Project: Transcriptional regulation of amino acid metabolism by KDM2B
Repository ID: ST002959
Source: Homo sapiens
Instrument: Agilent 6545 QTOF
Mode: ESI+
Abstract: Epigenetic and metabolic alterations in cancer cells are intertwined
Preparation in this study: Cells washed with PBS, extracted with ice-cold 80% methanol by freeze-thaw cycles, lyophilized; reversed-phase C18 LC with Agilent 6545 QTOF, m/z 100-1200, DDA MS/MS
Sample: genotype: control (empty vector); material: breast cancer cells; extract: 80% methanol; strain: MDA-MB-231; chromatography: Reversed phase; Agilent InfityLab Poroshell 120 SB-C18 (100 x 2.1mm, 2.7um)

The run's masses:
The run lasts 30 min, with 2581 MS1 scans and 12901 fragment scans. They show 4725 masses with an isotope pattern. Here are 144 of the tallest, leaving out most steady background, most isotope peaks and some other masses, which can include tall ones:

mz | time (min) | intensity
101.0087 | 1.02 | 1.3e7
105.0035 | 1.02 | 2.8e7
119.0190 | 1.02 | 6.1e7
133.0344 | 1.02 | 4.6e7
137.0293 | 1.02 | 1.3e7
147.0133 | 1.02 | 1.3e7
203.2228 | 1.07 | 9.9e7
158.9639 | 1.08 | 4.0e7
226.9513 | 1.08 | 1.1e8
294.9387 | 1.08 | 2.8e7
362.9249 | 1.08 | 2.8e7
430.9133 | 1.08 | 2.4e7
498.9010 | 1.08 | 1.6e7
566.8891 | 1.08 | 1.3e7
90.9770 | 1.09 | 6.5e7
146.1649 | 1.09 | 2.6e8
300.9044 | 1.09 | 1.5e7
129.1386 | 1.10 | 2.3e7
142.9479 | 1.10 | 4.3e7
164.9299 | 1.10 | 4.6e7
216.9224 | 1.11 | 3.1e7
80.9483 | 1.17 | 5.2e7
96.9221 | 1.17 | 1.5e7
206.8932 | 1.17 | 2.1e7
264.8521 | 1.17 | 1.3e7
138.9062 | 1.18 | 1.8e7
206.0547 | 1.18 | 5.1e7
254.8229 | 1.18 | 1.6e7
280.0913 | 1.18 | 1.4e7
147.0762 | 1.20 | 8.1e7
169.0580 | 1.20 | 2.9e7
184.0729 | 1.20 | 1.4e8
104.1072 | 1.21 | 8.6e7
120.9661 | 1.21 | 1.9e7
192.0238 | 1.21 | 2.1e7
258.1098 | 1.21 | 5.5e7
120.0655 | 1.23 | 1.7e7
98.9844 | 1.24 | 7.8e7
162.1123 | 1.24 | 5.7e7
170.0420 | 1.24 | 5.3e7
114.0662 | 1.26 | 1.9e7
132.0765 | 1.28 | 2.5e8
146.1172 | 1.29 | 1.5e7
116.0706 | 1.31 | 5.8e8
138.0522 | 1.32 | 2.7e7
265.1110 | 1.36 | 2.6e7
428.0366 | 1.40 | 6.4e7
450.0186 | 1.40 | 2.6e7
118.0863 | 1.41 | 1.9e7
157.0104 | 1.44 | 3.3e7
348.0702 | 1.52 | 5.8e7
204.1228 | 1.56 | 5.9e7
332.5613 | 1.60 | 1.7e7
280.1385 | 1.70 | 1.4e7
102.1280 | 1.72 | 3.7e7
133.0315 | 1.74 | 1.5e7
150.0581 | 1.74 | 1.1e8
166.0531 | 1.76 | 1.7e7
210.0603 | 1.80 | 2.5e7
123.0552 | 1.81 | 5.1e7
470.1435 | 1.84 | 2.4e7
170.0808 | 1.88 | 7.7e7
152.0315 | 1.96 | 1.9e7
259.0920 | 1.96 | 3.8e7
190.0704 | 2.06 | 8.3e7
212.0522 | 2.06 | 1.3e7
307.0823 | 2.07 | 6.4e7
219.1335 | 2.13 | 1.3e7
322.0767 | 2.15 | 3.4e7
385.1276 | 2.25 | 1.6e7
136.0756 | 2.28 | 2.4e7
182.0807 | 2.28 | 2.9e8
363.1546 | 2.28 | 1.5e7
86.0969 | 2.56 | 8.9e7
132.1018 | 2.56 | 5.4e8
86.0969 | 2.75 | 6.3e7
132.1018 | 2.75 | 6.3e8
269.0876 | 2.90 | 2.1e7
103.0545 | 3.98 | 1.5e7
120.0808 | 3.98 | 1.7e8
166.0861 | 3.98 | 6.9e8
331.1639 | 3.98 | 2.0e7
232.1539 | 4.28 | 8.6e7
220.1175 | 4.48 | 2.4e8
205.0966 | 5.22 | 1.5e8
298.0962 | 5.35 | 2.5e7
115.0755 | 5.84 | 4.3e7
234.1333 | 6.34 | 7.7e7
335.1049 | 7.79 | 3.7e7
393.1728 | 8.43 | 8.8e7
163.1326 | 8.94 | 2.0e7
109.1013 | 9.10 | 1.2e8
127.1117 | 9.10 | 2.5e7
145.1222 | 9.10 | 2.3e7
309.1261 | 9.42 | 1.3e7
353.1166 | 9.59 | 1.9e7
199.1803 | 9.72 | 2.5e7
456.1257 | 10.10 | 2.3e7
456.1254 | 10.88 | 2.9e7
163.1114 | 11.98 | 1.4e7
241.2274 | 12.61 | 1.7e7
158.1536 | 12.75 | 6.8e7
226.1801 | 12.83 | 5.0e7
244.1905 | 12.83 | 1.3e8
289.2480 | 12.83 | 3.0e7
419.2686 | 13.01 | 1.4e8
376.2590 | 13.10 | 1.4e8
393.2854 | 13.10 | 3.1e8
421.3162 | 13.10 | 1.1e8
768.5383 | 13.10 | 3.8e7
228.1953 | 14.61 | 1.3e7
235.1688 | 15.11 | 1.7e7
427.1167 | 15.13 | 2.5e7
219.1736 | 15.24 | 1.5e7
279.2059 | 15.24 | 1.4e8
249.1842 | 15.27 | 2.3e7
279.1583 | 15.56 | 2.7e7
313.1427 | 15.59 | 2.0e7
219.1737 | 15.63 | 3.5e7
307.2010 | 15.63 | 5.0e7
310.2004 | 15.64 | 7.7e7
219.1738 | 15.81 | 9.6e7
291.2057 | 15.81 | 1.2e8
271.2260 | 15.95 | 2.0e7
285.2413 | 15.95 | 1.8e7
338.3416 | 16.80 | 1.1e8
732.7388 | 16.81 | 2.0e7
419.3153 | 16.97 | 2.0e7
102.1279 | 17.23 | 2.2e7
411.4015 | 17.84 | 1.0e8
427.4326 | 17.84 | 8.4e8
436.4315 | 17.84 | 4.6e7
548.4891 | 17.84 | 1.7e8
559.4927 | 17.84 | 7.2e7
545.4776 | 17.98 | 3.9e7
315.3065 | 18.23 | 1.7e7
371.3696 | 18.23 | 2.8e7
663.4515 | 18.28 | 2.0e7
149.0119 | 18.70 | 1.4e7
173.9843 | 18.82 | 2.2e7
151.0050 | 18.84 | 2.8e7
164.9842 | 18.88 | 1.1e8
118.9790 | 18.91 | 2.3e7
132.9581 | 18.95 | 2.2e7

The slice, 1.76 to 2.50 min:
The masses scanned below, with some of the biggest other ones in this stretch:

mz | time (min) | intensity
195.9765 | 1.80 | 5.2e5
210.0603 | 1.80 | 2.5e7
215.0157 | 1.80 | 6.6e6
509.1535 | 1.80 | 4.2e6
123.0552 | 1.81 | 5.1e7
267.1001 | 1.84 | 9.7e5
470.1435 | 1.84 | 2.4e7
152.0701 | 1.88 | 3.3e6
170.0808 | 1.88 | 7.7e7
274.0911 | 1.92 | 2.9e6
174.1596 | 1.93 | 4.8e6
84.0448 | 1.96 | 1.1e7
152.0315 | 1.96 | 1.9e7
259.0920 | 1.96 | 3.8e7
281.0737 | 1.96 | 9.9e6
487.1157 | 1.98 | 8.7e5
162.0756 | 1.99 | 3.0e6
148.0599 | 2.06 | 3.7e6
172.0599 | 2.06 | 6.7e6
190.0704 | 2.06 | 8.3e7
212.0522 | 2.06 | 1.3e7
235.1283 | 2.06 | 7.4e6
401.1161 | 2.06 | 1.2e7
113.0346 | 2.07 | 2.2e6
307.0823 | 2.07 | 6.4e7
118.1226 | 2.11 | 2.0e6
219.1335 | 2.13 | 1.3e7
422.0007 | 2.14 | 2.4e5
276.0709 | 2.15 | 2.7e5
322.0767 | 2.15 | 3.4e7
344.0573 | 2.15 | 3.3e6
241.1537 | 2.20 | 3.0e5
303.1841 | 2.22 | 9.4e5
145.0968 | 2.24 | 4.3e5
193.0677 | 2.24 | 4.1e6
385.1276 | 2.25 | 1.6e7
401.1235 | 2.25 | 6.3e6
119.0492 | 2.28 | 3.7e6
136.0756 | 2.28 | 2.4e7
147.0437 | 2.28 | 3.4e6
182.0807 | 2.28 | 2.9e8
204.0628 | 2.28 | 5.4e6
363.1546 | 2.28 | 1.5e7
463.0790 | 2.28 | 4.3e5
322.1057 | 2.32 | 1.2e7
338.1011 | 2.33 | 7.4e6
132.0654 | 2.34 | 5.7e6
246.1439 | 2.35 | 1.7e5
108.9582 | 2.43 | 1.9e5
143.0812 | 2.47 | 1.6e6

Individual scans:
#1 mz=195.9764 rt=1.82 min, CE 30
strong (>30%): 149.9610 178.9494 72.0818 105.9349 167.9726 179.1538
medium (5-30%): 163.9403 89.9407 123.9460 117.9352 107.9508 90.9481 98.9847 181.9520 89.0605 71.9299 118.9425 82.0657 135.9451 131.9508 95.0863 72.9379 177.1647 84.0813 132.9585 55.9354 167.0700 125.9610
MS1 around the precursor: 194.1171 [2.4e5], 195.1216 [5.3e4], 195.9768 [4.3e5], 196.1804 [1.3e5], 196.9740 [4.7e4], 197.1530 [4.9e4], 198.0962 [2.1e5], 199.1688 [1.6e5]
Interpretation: Reads as inorganic or metal-containing ion. Confidence 0.65.

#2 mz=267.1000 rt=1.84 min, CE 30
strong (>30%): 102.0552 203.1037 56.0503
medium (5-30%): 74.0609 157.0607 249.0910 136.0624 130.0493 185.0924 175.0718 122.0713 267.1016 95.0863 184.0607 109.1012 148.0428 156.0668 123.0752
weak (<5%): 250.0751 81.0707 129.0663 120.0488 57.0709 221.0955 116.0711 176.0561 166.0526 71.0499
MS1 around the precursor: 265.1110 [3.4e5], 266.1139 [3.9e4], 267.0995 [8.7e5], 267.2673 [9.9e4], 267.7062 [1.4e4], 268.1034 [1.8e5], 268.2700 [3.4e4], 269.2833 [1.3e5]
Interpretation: C9H19N2O5S+; most likely C9H18N2O5S as [M+H]+. No structure assigned. Confidence 0.81. Likely class: Carboxylic acids and derivatives.
Annotated peaks: 56.0503 C3H6N+; 74.0609 C3H8NO+ loss of C6H11NO4S; 81.0707 C6H9+ loss of C3H10N2O5S; 95.0863 C7H11+ loss of C2H8N2O5S; 102.0552 C4H8NO2+ loss of C5H11NO3S; 109.1012 C8H13+ loss of CH6N2O5S; 129.0663 C5H9N2O2+ loss of C4H10O3S; 148.0428 C5H10NO2S+ loss of C4H9NO3; 156.0668 C7H10NO3+; 157.0607 C6H9N2O3+; 175.0718 C6H11N2O4+ loss of C3H8OS; 184.0607 C8H10NO4+; 185.0924 C8H13N2O3+; 203.1037 C8H15N2O4+ loss of CH4OS; 249.0910 C9H17N2O4S+ loss of H2O; 250.0751 C9H16NO5S+ loss of NH3; 267.1016 C9H19N2O5S+ precursor

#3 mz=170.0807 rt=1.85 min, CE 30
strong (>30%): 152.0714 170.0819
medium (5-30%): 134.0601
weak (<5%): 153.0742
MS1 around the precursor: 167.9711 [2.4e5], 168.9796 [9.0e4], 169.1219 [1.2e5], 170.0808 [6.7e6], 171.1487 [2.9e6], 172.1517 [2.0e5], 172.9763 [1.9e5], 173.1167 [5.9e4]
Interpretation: The ion is C8H12NO3+. Confidence 1.00. Likely class: Pyridines and derivatives. Possibly formed in the source.
Annotated peaks: 134.0601 C8H8NO+ loss of 2 H2O; 152.0714 C8H10NO2+ loss of H2O; 170.0819 C8H12NO3+ precursor

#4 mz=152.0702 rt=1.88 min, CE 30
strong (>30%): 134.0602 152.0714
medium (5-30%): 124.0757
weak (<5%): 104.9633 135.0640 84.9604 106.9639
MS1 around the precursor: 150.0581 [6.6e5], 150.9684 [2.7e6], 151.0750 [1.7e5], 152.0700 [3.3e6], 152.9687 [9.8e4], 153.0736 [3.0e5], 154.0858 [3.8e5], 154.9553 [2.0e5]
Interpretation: The ion is C8H10NO2+. Confidence 1.00.
Annotated peaks: 124.0757 C7H10NO+ loss of CO; 134.0602 C8H8NO+ loss of H2O; 152.0714 C8H10NO2+ precursor

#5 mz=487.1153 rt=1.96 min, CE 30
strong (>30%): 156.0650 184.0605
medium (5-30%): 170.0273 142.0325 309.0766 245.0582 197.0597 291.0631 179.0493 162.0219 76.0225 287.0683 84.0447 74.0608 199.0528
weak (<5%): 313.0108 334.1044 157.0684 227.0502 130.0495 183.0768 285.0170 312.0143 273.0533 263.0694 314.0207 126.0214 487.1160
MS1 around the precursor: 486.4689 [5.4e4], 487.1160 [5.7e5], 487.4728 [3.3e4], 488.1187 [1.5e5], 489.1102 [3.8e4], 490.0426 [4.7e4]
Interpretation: C15H27N4O10S2+; most likely C15H26N4O10S2 as [M+H]+. No structure assigned. Confidence 0.99. Likely class: Carboxylic acids and derivatives.
Possible structures for C15H26N4O10S2 [M+H]+ (probability): CC(NC(CCC(=O)NC(CS)C(=O)NCC(=O)O)C(=O)O)C(=O)NCCS(=O)(=O)O (in silico): 0.19; none of these: 0.81
Annotated peaks: 74.0608 C3H8NO+; 76.0225 C2H6NS+; 84.0447 C4H6NO+; 142.0325 C6H8NOS+; 156.0650 C5H8N4O2+•; 170.0273 C7H8NO2S+; 184.0605 C8H10NO4+; 309.0766 C10H17N2O7S+ loss of C5H10N2O3S; 487.1160 C15H27N4O10S2+ precursor

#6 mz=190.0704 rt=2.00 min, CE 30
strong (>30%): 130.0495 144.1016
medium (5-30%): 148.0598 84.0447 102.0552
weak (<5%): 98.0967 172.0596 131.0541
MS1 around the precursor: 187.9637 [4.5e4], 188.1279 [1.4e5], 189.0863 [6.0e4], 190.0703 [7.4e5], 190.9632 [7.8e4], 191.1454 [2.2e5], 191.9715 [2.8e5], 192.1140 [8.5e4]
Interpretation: The ion is C7H12NO5+. This ion alone may not settle the call. Confidence 0.98.
Annotated peaks: 84.0447 C4H6NO+ loss of C3H6O4; 102.0552 C4H8NO2+ loss of C3H4O3; 130.0495 C5H8NO3+ loss of C2H4O2

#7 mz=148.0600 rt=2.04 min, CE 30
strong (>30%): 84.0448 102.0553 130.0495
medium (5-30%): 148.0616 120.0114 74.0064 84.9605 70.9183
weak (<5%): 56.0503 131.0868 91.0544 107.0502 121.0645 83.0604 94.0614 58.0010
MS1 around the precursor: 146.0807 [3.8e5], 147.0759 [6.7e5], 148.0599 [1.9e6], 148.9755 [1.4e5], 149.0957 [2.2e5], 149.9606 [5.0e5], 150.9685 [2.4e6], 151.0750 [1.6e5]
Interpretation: The ion is C5H10NO4+. Confidence 1.00. Likely class: Carboxylic acids and derivatives. Possibly formed in the source.
Annotated peaks: 56.0503 C3H6N+ loss of C2H4O4; 84.0448 C4H6NO+ loss of CH2O2 + H2O; 102.0553 C4H8NO2+ loss of CH2O2; 130.0495 C5H8NO3+ loss of H2O; 148.0616 C5H10NO4+ precursor

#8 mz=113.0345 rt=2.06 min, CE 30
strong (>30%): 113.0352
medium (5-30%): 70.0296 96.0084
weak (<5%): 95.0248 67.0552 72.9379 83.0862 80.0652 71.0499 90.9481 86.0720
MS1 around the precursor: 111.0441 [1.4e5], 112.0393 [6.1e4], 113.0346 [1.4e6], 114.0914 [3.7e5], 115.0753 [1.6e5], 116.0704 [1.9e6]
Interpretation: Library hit: Uracil; C4H4N2O2; [M+H]+; O=c1cc[nH]c(=O)[nH]1. Compound class: Organoheterocyclic compounds > Diazines.
Annotated peaks: 70.0296 C3H4NO+ loss of HNCO; 95.0248 C4H3N2O+ loss of H2O; 96.0084 C4H2NO2+ loss of NH3; 113.0352 C4H5N2O2+ precursor

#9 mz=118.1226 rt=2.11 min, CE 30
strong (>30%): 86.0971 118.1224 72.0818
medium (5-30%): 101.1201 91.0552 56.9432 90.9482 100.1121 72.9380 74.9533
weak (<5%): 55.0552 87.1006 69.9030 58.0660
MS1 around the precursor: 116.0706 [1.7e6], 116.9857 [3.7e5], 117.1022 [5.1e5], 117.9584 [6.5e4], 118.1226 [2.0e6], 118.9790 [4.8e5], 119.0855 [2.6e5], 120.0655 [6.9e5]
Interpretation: The ion is C6H16NO+. Confidence 0.94.
Possible structures for C6H15NO [M+H]+ (probability): N,N-diethylethanamine oxide, CC[N+]([O-])(CC)CC: 0.34; none of these: 0.66
Annotated peaks: 72.0818 C4H10N+ loss of C2H6O; 86.0971 C5H12N+ loss of CH4O; 100.1121 C6H14N+ loss of H2O; 118.1224 C6H16NO+ precursor

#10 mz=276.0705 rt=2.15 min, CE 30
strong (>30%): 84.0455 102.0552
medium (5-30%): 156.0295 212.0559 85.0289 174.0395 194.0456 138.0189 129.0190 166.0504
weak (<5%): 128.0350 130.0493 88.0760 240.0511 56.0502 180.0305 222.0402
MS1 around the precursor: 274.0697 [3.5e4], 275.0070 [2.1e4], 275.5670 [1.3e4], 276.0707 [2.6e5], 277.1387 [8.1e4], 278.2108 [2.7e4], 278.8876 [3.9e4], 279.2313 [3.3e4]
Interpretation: The ion is C10H14NO8+. Confidence 1.00. Likely class: Carboxylic acids and derivatives.
Annotated peaks: 84.0455 C4H6NO+ loss of C6H8O7; 85.0289 C4H5O2+ loss of C6H9NO6; 102.0552 C4H8NO2+ loss of C6H6O6; 128.0350 C5H6NO3+ loss of C5H8O5; 129.0190 C5H5O4+ loss of C5H9NO4; 138.0189 C6H4NO3+ loss of C4H10O5; 156.0295 C6H6NO4+ loss of C4H8O4; 166.0504 C8H8NO3+ loss of C2H6O5; 174.0395 C6H8NO5+ loss of C4H6O3; 194.0456 C9H8NO4+; 212.0559 C9H10NO5+ loss of CH2O2 + H2O

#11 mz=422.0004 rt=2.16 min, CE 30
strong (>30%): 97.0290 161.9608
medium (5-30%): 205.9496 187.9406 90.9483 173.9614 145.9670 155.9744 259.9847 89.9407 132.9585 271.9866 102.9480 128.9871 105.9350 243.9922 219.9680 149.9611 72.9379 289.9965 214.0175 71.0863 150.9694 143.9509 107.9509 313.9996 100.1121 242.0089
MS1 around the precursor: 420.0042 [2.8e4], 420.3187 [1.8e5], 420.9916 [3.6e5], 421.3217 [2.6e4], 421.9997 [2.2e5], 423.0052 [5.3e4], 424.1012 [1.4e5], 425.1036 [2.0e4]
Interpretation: Reads as inorganic or metal-containing ion. Confidence 0.65.

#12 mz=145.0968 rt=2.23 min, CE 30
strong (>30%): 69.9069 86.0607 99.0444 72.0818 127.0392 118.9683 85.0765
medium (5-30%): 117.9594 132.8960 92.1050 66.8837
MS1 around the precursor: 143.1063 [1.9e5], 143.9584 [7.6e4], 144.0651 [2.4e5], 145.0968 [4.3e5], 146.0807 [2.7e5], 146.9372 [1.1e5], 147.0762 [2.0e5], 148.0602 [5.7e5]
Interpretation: Tentative composition C6H13N2O2+. Some main peaks are unassigned, so the spectrum may be mixed.

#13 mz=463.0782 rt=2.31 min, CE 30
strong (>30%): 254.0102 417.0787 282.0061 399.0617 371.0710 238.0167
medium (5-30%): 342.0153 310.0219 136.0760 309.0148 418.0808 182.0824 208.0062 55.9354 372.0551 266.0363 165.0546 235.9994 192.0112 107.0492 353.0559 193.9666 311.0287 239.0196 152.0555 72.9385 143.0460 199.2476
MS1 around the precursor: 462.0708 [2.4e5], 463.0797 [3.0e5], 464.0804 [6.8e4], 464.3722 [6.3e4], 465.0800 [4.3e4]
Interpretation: By mass alone: 143.0460 C5H7N2O3+, 136.0760 C8H10NO+, 107.0492 C7H7O+.

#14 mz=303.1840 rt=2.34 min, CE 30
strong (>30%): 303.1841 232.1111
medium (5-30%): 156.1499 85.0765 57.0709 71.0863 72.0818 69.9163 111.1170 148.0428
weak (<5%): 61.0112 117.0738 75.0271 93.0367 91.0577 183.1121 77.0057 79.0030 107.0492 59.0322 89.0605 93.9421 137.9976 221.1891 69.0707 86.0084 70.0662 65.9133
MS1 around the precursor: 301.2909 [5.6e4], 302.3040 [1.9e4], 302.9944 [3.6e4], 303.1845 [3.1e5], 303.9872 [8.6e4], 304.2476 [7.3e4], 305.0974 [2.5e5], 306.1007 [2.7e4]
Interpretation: By mass alone: 156.1499 C8H18N3+, 111.1170 C8H15+, 89.0605 C4H9O2+, 85.0765 C4H9N2+, 71.0863 C5H11+.

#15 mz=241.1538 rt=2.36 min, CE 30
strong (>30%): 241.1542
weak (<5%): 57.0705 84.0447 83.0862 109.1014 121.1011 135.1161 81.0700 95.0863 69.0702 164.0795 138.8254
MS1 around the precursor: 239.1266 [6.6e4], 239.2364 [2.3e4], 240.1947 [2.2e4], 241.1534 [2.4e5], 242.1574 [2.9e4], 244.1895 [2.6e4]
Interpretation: The ion is C12H21N2O3+. Confidence 0.98.
Possible structures for C12H20N2O3 [M+H]+ (probability): Hexethal, CCCCCCC1(CC)C(=O)N=C(O)NC1=O: 0.18; none of these: 0.82
Annotated peaks: 57.0705 C4H9+ loss of C8H12N2O3; 69.0702 C5H9+ loss of C7H12N2O3; 81.0700 C6H9+ loss of C6H12N2O3; 83.0862 C6H11+ loss of C6H10N2O3; 84.0447 C4H6NO+ loss of C8H15NO2; 95.0863 C7H11+ loss of C5H10N2O3; 109.1014 C8H13+ loss of C4H8N2O3; 121.1011 C9H13+ loss of C3H8N2O3; 241.1542 C12H21N2O3+ precursor

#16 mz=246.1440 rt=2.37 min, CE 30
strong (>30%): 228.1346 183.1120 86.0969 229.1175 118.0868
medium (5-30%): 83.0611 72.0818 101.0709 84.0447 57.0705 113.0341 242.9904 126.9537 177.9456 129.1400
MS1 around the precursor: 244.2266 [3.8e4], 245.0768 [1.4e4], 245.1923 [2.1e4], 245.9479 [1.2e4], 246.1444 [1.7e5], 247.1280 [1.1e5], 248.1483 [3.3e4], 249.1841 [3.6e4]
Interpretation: C10H20N3O4+; most likely C10H19N3O4 as [M+H]+. No structure assigned. Confidence 0.96. Likely class: Carboxylic acids and derivatives.
Possible structures for C10H19N3O4 [M+H]+ (probability): Glutaminyl-Valine, CC(C)C(NC(=O)C(N)CCC(N)=O)C(=O)O: 0.45; none of these: 0.55
Annotated peaks: 57.0705 C4H9+ loss of C6H11N3O4; 72.0818 C4H10N+ loss of C6H10N2O4; 83.0611 C4H7N2+ loss of C6H13NO4; 84.0447 C4H6NO+ loss of C6H14N2O3; 86.0969 C5H12N+ loss of C5H8N2O4; 101.0709 C4H9N2O+ loss of C6H11NO3; 113.0341 C4H5N2O2+ loss of C6H15NO2; 118.0868 C5H12NO2+ loss of C5H8N2O2; 129.1400 C7H17N2+ loss of C3H3NO4; 228.1346 C10H18N3O3+ loss of H2O

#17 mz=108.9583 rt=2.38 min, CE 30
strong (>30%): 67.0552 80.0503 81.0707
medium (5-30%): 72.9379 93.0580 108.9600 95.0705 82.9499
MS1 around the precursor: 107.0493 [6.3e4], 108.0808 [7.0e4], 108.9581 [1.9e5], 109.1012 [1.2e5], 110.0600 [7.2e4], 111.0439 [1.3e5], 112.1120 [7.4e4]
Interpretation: Neutral losses: 2 H2O to 72.9379.

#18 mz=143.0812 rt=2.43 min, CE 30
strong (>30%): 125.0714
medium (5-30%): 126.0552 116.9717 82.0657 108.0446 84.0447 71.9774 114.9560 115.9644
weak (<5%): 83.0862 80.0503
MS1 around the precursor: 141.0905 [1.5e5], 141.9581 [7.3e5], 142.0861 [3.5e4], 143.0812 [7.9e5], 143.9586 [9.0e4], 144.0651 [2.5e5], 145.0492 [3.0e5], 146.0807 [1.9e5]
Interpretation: C6H11N2O2+; most likely C6H10N2O2 as [M+H]+. No structure assigned. Confidence 0.85.
Annotated peaks: 80.0503 C5H6N+ loss of CH5NO2; 82.0657 C5H8N+ loss of CH3NO2; 84.0447 C4H6NO+ loss of C2H5NO; 108.0446 C6H6NO+ loss of H2O + NH3; 125.0714 C6H9N2O+ loss of H2O; 126.0552 C6H8NO2+ loss of NH3

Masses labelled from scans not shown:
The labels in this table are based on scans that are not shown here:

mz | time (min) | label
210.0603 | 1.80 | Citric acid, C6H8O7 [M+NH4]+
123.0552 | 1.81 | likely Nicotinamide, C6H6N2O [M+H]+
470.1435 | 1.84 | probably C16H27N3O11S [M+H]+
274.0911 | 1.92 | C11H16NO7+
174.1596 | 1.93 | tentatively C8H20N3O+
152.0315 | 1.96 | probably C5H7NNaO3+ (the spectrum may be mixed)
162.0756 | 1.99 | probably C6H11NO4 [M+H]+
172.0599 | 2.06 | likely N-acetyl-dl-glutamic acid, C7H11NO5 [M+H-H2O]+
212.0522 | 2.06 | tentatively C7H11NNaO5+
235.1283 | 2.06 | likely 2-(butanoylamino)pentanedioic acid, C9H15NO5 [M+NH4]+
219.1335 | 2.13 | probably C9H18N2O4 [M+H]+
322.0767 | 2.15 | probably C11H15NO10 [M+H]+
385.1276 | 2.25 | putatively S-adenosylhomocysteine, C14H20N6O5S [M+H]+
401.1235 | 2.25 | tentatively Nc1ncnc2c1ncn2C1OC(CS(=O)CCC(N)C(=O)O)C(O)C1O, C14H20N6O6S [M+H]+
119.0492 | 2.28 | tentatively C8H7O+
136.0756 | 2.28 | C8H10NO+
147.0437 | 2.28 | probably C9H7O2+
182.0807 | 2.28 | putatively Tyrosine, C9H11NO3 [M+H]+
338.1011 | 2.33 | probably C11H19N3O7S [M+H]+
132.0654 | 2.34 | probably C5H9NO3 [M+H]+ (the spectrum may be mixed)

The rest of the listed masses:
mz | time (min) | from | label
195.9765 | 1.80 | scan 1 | probably an inorganic or metal-containing ion
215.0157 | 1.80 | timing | probably [M+Na]+ of the molecule that gives 210.0603 (Citric acid)
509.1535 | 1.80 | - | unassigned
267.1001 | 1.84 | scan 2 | probably C9H18N2O5S [M+H]+
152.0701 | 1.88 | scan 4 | C8H10NO2+
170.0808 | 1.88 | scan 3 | C8H12NO3+
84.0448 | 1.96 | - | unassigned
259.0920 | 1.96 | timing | probably [2M+H]+ of the molecule that gives 152.0315 (C5H7NO3)
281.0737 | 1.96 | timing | probably [2M+Na]+ of the molecule that gives 152.0315 (C5H7NO3)
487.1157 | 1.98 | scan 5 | probably C15H26N4O10S2 [M+H]+
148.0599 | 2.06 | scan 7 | C5H10NO4+
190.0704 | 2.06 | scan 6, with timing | probably [M+H]+ of the molecule that gives 172.0599 (likely N-acetyl-dl-glutamic acid)
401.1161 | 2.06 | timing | probably [2M+Na]+ of the molecule that gives 172.0599 (likely N-acetyl-dl-glutamic acid)
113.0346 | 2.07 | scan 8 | putatively Uracil, C4H4N2O2 [M+H]+
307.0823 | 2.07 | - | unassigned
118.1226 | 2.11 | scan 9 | C6H16NO+
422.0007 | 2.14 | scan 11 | probably an inorganic or metal-containing ion
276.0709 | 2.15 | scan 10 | C10H14NO8+
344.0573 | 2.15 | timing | probably [M+Na]+ of the molecule that gives 322.0767 (C11H15NO10)
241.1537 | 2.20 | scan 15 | C12H21N2O3+
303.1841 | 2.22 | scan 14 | unassigned
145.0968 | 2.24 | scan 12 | tentatively C6H13N2O2+ (the spectrum may be mixed)
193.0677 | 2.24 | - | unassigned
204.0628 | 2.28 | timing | probably [M+Na]+ of the molecule that gives 182.0807 (putatively Tyrosine)
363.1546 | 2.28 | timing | probably [2M+H]+ of the molecule that gives 182.0807 (putatively Tyrosine)
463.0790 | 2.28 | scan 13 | unassigned
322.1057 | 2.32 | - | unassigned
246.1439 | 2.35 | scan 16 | probably C10H19N3O4 [M+H]+
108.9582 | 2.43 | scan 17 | unassigned
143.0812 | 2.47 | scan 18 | probably C6H10N2O2 [M+H]+

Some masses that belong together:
- At 1.80 min, 2 masses probably come from one molecule, Citric acid (C6H8O7): 210.0603 [M+NH4]+ and 215.0157 [M+Na]+.
- At 1.96 min, 3 masses probably come from one molecule, C5H7NO3: 152.0315 [M+Na]+, 259.0920 [2M+H]+ and 281.0737 [2M+Na]+.
- At 2.06 min, 3 masses probably come from one molecule, likely N-acetyl-dl-glutamic acid (C7H11NO5): 172.0599 [M+H-H2O]+, 190.0704 [M+H]+ and 401.1161 [2M+Na]+.
- At 2.15 min, 2 masses probably come from one molecule, C11H15NO10: 322.0767 [M+H]+ and 344.0573 [M+Na]+.
- At 2.28 min, 3 masses probably come from one molecule, putatively Tyrosine (C9H11NO3): 182.0807 [M+H]+, 204.0628 [M+Na]+ and 363.1546 [2M+H]+.